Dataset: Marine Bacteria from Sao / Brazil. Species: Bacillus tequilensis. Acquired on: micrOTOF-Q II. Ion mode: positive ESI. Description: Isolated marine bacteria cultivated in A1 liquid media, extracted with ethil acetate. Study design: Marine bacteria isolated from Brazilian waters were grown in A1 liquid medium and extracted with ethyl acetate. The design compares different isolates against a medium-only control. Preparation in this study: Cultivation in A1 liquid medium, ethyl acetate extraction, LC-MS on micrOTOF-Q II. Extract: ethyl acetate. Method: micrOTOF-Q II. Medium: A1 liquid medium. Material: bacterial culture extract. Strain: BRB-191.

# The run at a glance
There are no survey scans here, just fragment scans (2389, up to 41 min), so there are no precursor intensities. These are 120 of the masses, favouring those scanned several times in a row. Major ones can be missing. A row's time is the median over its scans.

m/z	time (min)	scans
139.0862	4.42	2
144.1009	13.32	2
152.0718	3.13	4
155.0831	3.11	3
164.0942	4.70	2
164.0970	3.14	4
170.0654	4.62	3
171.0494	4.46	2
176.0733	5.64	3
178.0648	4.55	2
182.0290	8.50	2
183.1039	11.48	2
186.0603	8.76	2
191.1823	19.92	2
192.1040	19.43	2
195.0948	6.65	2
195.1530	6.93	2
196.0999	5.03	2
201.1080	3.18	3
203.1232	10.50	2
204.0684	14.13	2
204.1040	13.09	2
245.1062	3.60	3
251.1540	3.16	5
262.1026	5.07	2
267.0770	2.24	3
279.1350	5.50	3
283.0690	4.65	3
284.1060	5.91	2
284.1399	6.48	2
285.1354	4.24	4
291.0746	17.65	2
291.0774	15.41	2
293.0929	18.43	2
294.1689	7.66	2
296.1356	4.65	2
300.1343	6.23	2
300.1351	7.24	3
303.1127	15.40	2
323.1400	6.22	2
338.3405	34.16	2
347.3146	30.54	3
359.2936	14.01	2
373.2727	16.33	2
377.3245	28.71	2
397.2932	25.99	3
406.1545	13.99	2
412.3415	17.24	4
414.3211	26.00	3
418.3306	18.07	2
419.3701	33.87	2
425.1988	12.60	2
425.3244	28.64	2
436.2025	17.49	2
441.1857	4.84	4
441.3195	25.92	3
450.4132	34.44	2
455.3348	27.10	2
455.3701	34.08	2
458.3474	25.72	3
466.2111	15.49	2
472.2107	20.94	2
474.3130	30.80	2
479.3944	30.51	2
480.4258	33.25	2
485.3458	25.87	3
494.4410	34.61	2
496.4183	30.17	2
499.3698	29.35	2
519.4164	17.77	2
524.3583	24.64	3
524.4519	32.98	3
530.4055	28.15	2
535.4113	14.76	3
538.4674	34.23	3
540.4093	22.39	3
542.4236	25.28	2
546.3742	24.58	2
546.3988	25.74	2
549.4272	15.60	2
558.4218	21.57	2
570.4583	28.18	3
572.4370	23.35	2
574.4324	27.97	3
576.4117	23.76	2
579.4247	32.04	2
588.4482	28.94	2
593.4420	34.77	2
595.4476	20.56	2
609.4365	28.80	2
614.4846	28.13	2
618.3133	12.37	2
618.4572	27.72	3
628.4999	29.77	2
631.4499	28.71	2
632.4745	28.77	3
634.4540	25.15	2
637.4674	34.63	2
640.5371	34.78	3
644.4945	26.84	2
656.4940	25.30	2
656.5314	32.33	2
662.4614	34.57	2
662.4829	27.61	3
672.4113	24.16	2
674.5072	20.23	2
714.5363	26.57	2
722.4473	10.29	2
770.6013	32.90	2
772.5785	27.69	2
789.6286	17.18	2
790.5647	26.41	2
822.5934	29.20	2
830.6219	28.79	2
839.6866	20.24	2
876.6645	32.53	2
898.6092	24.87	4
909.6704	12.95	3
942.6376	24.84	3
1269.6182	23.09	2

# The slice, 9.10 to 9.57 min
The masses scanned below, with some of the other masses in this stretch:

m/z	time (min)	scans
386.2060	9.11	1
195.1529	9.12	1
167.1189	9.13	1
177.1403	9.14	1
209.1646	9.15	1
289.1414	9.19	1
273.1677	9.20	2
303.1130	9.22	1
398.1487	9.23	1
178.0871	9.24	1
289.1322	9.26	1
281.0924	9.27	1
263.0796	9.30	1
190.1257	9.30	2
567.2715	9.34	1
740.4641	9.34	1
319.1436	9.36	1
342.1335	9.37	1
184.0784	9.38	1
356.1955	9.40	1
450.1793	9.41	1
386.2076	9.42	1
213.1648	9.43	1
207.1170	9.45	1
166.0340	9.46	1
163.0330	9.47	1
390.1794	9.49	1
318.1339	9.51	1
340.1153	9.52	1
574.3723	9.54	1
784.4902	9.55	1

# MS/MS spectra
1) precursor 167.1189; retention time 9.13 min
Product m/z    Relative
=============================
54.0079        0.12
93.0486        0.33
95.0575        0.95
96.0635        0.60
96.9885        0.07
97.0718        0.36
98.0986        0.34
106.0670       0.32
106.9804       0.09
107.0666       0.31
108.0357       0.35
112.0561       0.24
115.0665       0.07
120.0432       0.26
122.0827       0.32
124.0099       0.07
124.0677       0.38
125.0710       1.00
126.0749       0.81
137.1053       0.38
Ion formula probably C9H15N2O+. Some main peaks are unassigned, so the spectrum may be mixed.

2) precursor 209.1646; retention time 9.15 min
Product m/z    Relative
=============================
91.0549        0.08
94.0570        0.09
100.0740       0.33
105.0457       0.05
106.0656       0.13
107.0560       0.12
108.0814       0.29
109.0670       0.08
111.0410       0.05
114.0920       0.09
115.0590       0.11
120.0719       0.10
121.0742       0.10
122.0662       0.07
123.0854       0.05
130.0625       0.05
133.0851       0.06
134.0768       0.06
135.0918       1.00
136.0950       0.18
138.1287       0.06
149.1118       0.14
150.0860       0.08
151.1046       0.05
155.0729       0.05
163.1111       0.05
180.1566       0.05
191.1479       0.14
Low-mass fragments fit 138.1287 C9H16N+, 108.0814 C7H10N+. Tentative formulas, best first: C12H21N2O+ 0.33. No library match.

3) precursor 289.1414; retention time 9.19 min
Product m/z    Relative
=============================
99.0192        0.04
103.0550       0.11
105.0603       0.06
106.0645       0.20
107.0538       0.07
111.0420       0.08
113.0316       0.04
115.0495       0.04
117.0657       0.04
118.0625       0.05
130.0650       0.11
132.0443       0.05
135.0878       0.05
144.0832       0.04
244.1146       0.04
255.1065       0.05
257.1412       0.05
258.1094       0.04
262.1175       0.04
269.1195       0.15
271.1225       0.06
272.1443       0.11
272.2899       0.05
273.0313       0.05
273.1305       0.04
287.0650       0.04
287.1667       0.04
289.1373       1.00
Low-mass fragments fit 130.0650 C9H8N+. No confident formula. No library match.

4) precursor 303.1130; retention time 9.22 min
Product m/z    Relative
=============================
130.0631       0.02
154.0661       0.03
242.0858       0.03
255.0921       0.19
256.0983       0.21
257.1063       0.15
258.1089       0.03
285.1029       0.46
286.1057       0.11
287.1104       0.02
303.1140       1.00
Losses from the precursor: H2O to 285.1029, CH2O2 to 257.1063. Tentative formulas, best first: C19H15N2O2+ 0.53; C16H16FN2O3+ 0.44. Top candidate: [M+H]+ of C19H14N2O2. If C19H15N2O2+: peaks explained: 285.1029 C19H13N2O+, 257.1063 C18H13N2+, 255.0921 C18H11N2+, 130.0631 C9H8N+. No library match. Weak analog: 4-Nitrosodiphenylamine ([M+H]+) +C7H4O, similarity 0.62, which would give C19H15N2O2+.

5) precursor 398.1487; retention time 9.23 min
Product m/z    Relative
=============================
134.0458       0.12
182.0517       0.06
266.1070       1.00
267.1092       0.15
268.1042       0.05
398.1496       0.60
Ion C16H24N5O5S+, likely [M+H]+ of C16H23N5O5S; structure open. Class: Purine nucleosides.
Ranked candidates for C16H23N5O5S [M+H]+: 2-Methylthioribosyl-trans-zeatin, CSc1nc(NCC=C(C)CO)c2ncn(C3OC(CO)C(O)C3O)c2n1: 0.15; CSc1nc(NC(O)C=C(C)C)c2ncn(C3OC(CO)C(O)C3O)c2n1: 0.11; not listed: 0.74
Fragment ions: 398.1496 C16H24N5O5S+ (precursor); 266.1070 C11H16N5OS+

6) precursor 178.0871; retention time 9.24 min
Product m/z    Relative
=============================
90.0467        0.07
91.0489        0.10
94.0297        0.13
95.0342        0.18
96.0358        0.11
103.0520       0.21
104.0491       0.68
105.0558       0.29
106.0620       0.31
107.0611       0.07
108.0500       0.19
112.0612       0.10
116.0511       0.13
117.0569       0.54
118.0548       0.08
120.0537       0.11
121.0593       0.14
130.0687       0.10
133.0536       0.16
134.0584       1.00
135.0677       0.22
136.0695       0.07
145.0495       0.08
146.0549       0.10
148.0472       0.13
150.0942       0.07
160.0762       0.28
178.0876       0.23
Ion C10H12NO2+, likely [M+H]+ of C10H11NO2; structure open.
Fragment ions: 160.0762 C10H10NO+ loss of H2O; 134.0584 C8H8NO+ loss of C2H4O; 104.0491 C7H6N+ loss of C3H6O2; 103.0520 C8H7+ loss of C2H5NO2; 94.0297 C5H4NO+ loss of C5H8O

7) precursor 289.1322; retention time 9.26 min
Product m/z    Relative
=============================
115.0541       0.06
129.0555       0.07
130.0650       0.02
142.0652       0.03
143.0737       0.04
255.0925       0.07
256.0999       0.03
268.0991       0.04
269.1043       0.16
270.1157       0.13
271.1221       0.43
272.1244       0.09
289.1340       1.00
Losses from the precursor: H2O to 271.1221. Tentative formulas, best first: C19H17N2O+ 0.85; C11H21N4O3S+ 0.08. Top candidate: [M+H]+ of C19H16N2O. If C19H17N2O+: assigned product ions: 271.1221 C19H15N2+, 255.0925 C18H11N2+, 142.0652 C10H8N+, 130.0650 C9H8N+, 115.0541 C9H7+. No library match.

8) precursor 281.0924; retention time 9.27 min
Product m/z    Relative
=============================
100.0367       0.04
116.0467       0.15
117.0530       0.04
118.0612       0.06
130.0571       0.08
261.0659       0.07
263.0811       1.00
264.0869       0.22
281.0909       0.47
Ion formula probably C16H13N2O3+.
Fragment ions: 281.0909 C16H13N2O3+ (precursor); 263.0811 C16H11N2O2+ loss of H2O

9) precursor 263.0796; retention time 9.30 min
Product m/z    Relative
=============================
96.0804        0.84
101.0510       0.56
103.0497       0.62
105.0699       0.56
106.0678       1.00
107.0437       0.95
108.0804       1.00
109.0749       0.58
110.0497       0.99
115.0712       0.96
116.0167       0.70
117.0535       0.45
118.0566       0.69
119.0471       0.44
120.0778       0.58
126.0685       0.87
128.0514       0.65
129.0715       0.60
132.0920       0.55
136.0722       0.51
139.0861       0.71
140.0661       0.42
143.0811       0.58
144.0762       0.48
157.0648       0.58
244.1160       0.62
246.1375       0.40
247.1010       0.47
Low-mass fragments fit 117.0535 C5H9O3+, 105.0699 C8H9+. No confident formula. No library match.

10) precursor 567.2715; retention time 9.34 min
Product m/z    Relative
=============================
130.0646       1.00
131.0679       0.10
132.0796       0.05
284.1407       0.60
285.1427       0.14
Ion formula C32H35N6O4+; adduct and structure open. Class: Carboxylic acids and derivatives.
Fragment ions: 132.0796 C9H10N+; 130.0646 C9H8N+

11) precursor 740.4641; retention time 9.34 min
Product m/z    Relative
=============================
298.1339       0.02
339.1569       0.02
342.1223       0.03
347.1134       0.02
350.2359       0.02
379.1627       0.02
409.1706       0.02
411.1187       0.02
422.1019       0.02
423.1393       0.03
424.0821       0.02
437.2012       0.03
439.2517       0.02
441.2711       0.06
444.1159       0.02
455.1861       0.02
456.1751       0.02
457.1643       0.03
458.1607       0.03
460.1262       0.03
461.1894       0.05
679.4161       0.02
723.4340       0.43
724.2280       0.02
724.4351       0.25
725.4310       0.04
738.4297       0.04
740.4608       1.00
Losses from the precursor: NH3 to 723.4340. Tentative formulas, best first: C45H62N3O6+ 0.15. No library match.

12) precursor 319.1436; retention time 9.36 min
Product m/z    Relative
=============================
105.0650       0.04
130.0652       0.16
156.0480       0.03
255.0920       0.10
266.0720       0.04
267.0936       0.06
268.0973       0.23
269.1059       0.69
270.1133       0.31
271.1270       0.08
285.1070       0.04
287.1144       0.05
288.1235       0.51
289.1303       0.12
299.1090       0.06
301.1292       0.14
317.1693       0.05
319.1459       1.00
Losses from the precursor: H2O to 301.1292, CH2O to 289.1303. Tentative formulas, best first: C20H19N2O2+ 0.83; C12H23N4O4S+ 0.09. Top candidate: [M+H]+ of C20H18N2O2. If C20H19N2O2+: assigned ions: 301.1292 C20H17N2O+, 289.1303 C19H17N2O+, 287.1144 C19H15N2O+, 269.1059 C19H13N2+, 255.0920 C18H11N2+, 130.0652 C9H8N+, 105.0650 C3H9N2O2+. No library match.

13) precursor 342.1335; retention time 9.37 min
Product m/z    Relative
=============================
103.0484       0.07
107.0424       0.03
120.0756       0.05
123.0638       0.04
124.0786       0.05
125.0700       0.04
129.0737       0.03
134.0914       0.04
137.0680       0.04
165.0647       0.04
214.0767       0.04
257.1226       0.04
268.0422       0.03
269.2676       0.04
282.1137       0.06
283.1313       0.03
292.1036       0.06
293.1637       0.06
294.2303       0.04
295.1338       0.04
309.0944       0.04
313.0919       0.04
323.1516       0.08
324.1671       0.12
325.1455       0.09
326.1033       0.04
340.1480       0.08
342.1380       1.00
Low-mass fragments fit 103.0484 C3H7N2O2+. No confident formula. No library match.

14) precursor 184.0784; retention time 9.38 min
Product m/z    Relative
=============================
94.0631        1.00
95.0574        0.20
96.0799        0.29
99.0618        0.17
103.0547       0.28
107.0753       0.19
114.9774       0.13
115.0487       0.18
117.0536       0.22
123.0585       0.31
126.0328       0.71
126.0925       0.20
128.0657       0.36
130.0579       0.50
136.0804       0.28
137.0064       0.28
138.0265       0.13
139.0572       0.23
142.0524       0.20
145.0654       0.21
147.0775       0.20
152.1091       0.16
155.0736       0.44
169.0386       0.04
Losses from the precursor: CH3NO to 139.0572. No confident formula. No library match.

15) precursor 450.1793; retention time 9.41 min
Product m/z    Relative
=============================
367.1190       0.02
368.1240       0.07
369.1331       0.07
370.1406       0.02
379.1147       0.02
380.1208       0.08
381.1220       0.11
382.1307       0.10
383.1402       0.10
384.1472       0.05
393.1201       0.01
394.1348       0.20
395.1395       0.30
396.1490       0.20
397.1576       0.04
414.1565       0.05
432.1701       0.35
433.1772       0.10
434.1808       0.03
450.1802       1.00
Losses from the precursor: 2 H2O to 414.1565. Tentative formulas, best first: C28H24N3O3+ 0.21. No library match.

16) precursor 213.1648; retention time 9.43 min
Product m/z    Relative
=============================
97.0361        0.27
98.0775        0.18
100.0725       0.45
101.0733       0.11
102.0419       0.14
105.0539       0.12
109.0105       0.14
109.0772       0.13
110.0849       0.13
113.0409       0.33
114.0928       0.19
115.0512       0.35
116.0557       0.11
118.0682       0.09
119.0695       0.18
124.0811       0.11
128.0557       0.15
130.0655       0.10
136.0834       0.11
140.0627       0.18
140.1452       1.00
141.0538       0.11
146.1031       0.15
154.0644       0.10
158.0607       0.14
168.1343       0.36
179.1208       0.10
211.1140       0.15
No confident formula. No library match.

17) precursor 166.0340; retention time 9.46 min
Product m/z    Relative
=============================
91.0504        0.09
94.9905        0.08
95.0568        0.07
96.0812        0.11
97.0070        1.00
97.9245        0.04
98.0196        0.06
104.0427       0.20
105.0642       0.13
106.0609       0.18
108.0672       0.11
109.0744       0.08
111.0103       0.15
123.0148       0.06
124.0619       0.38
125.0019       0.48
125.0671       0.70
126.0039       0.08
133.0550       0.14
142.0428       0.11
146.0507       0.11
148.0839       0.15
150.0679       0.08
No confident formula. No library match.

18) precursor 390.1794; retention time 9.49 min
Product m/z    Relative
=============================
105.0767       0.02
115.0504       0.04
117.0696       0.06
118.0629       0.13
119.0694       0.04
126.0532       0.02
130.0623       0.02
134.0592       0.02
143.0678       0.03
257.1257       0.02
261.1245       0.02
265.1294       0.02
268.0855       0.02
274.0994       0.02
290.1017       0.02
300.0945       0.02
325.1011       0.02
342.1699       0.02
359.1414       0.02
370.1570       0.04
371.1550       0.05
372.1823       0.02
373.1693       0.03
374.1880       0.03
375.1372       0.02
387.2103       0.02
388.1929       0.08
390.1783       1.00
Low-mass fragments fit 119.0694 C5H11O3+, 117.0696 C9H9+. No confident formula. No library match.

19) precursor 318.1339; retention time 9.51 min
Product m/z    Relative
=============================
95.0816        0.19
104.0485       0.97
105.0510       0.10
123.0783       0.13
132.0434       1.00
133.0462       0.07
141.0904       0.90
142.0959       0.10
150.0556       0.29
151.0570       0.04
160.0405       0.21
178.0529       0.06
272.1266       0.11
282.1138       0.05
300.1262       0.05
Ion formula probably C17H20NO5+.
Fragment ions: 282.1138 C17H16NO3+ loss of 2 H2O; 272.1266 C16H18NO3+ loss of CH2O2; 150.0556 C8H8NO2+; 141.0904 C8H13O2+; 132.0434 C8H6NO+; 123.0783 C8H11O+; 104.0485 C7H6N+

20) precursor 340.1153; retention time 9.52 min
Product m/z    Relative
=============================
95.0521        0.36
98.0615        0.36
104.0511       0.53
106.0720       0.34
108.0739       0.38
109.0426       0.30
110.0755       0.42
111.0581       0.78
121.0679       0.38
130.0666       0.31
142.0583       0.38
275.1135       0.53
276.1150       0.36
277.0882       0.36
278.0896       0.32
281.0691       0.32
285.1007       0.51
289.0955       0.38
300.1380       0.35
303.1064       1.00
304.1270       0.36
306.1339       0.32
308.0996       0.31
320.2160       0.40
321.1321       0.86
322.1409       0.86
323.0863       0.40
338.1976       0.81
Losses from the precursor: NH3 to 323.0863. No confident formula. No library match.

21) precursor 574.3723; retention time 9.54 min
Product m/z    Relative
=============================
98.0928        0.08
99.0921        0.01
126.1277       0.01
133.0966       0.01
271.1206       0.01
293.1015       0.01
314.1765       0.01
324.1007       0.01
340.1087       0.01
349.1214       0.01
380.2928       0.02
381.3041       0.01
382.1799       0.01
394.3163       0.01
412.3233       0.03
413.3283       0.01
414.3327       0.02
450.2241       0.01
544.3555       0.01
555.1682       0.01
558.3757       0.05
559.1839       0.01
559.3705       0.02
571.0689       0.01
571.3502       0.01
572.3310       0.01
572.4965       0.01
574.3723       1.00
Losses from the precursor: CH2O to 544.3555. Low-mass fragments fit 126.1277 C8H16N+, 99.0921 C5H11N2+. No confident formula. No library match.

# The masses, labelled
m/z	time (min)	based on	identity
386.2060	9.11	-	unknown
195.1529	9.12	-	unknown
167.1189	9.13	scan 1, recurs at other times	tentatively C9H15N2O+ (the spectrum may be mixed) (perhaps background, or a peak's tail)
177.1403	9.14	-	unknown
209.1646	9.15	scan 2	unknown
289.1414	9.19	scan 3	unknown
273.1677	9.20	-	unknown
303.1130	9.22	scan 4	unknown
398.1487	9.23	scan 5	probably C16H23N5O5S [M+H]+
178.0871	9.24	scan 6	probably C10H11NO2 [M+H]+
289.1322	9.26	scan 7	unknown
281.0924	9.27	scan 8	tentatively C16H13N2O3+
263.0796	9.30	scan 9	unknown
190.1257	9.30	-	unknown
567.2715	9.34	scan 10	C32H35N6O4+
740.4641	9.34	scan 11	unknown
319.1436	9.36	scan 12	unknown
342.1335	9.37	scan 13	unknown
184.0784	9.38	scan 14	unknown
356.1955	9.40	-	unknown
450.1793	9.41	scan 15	unknown
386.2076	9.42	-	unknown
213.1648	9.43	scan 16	unknown
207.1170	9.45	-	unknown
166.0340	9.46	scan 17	unknown
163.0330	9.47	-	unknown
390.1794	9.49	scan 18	unknown
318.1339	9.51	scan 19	tentatively C17H20NO5+
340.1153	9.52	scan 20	unknown
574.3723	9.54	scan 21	unknown
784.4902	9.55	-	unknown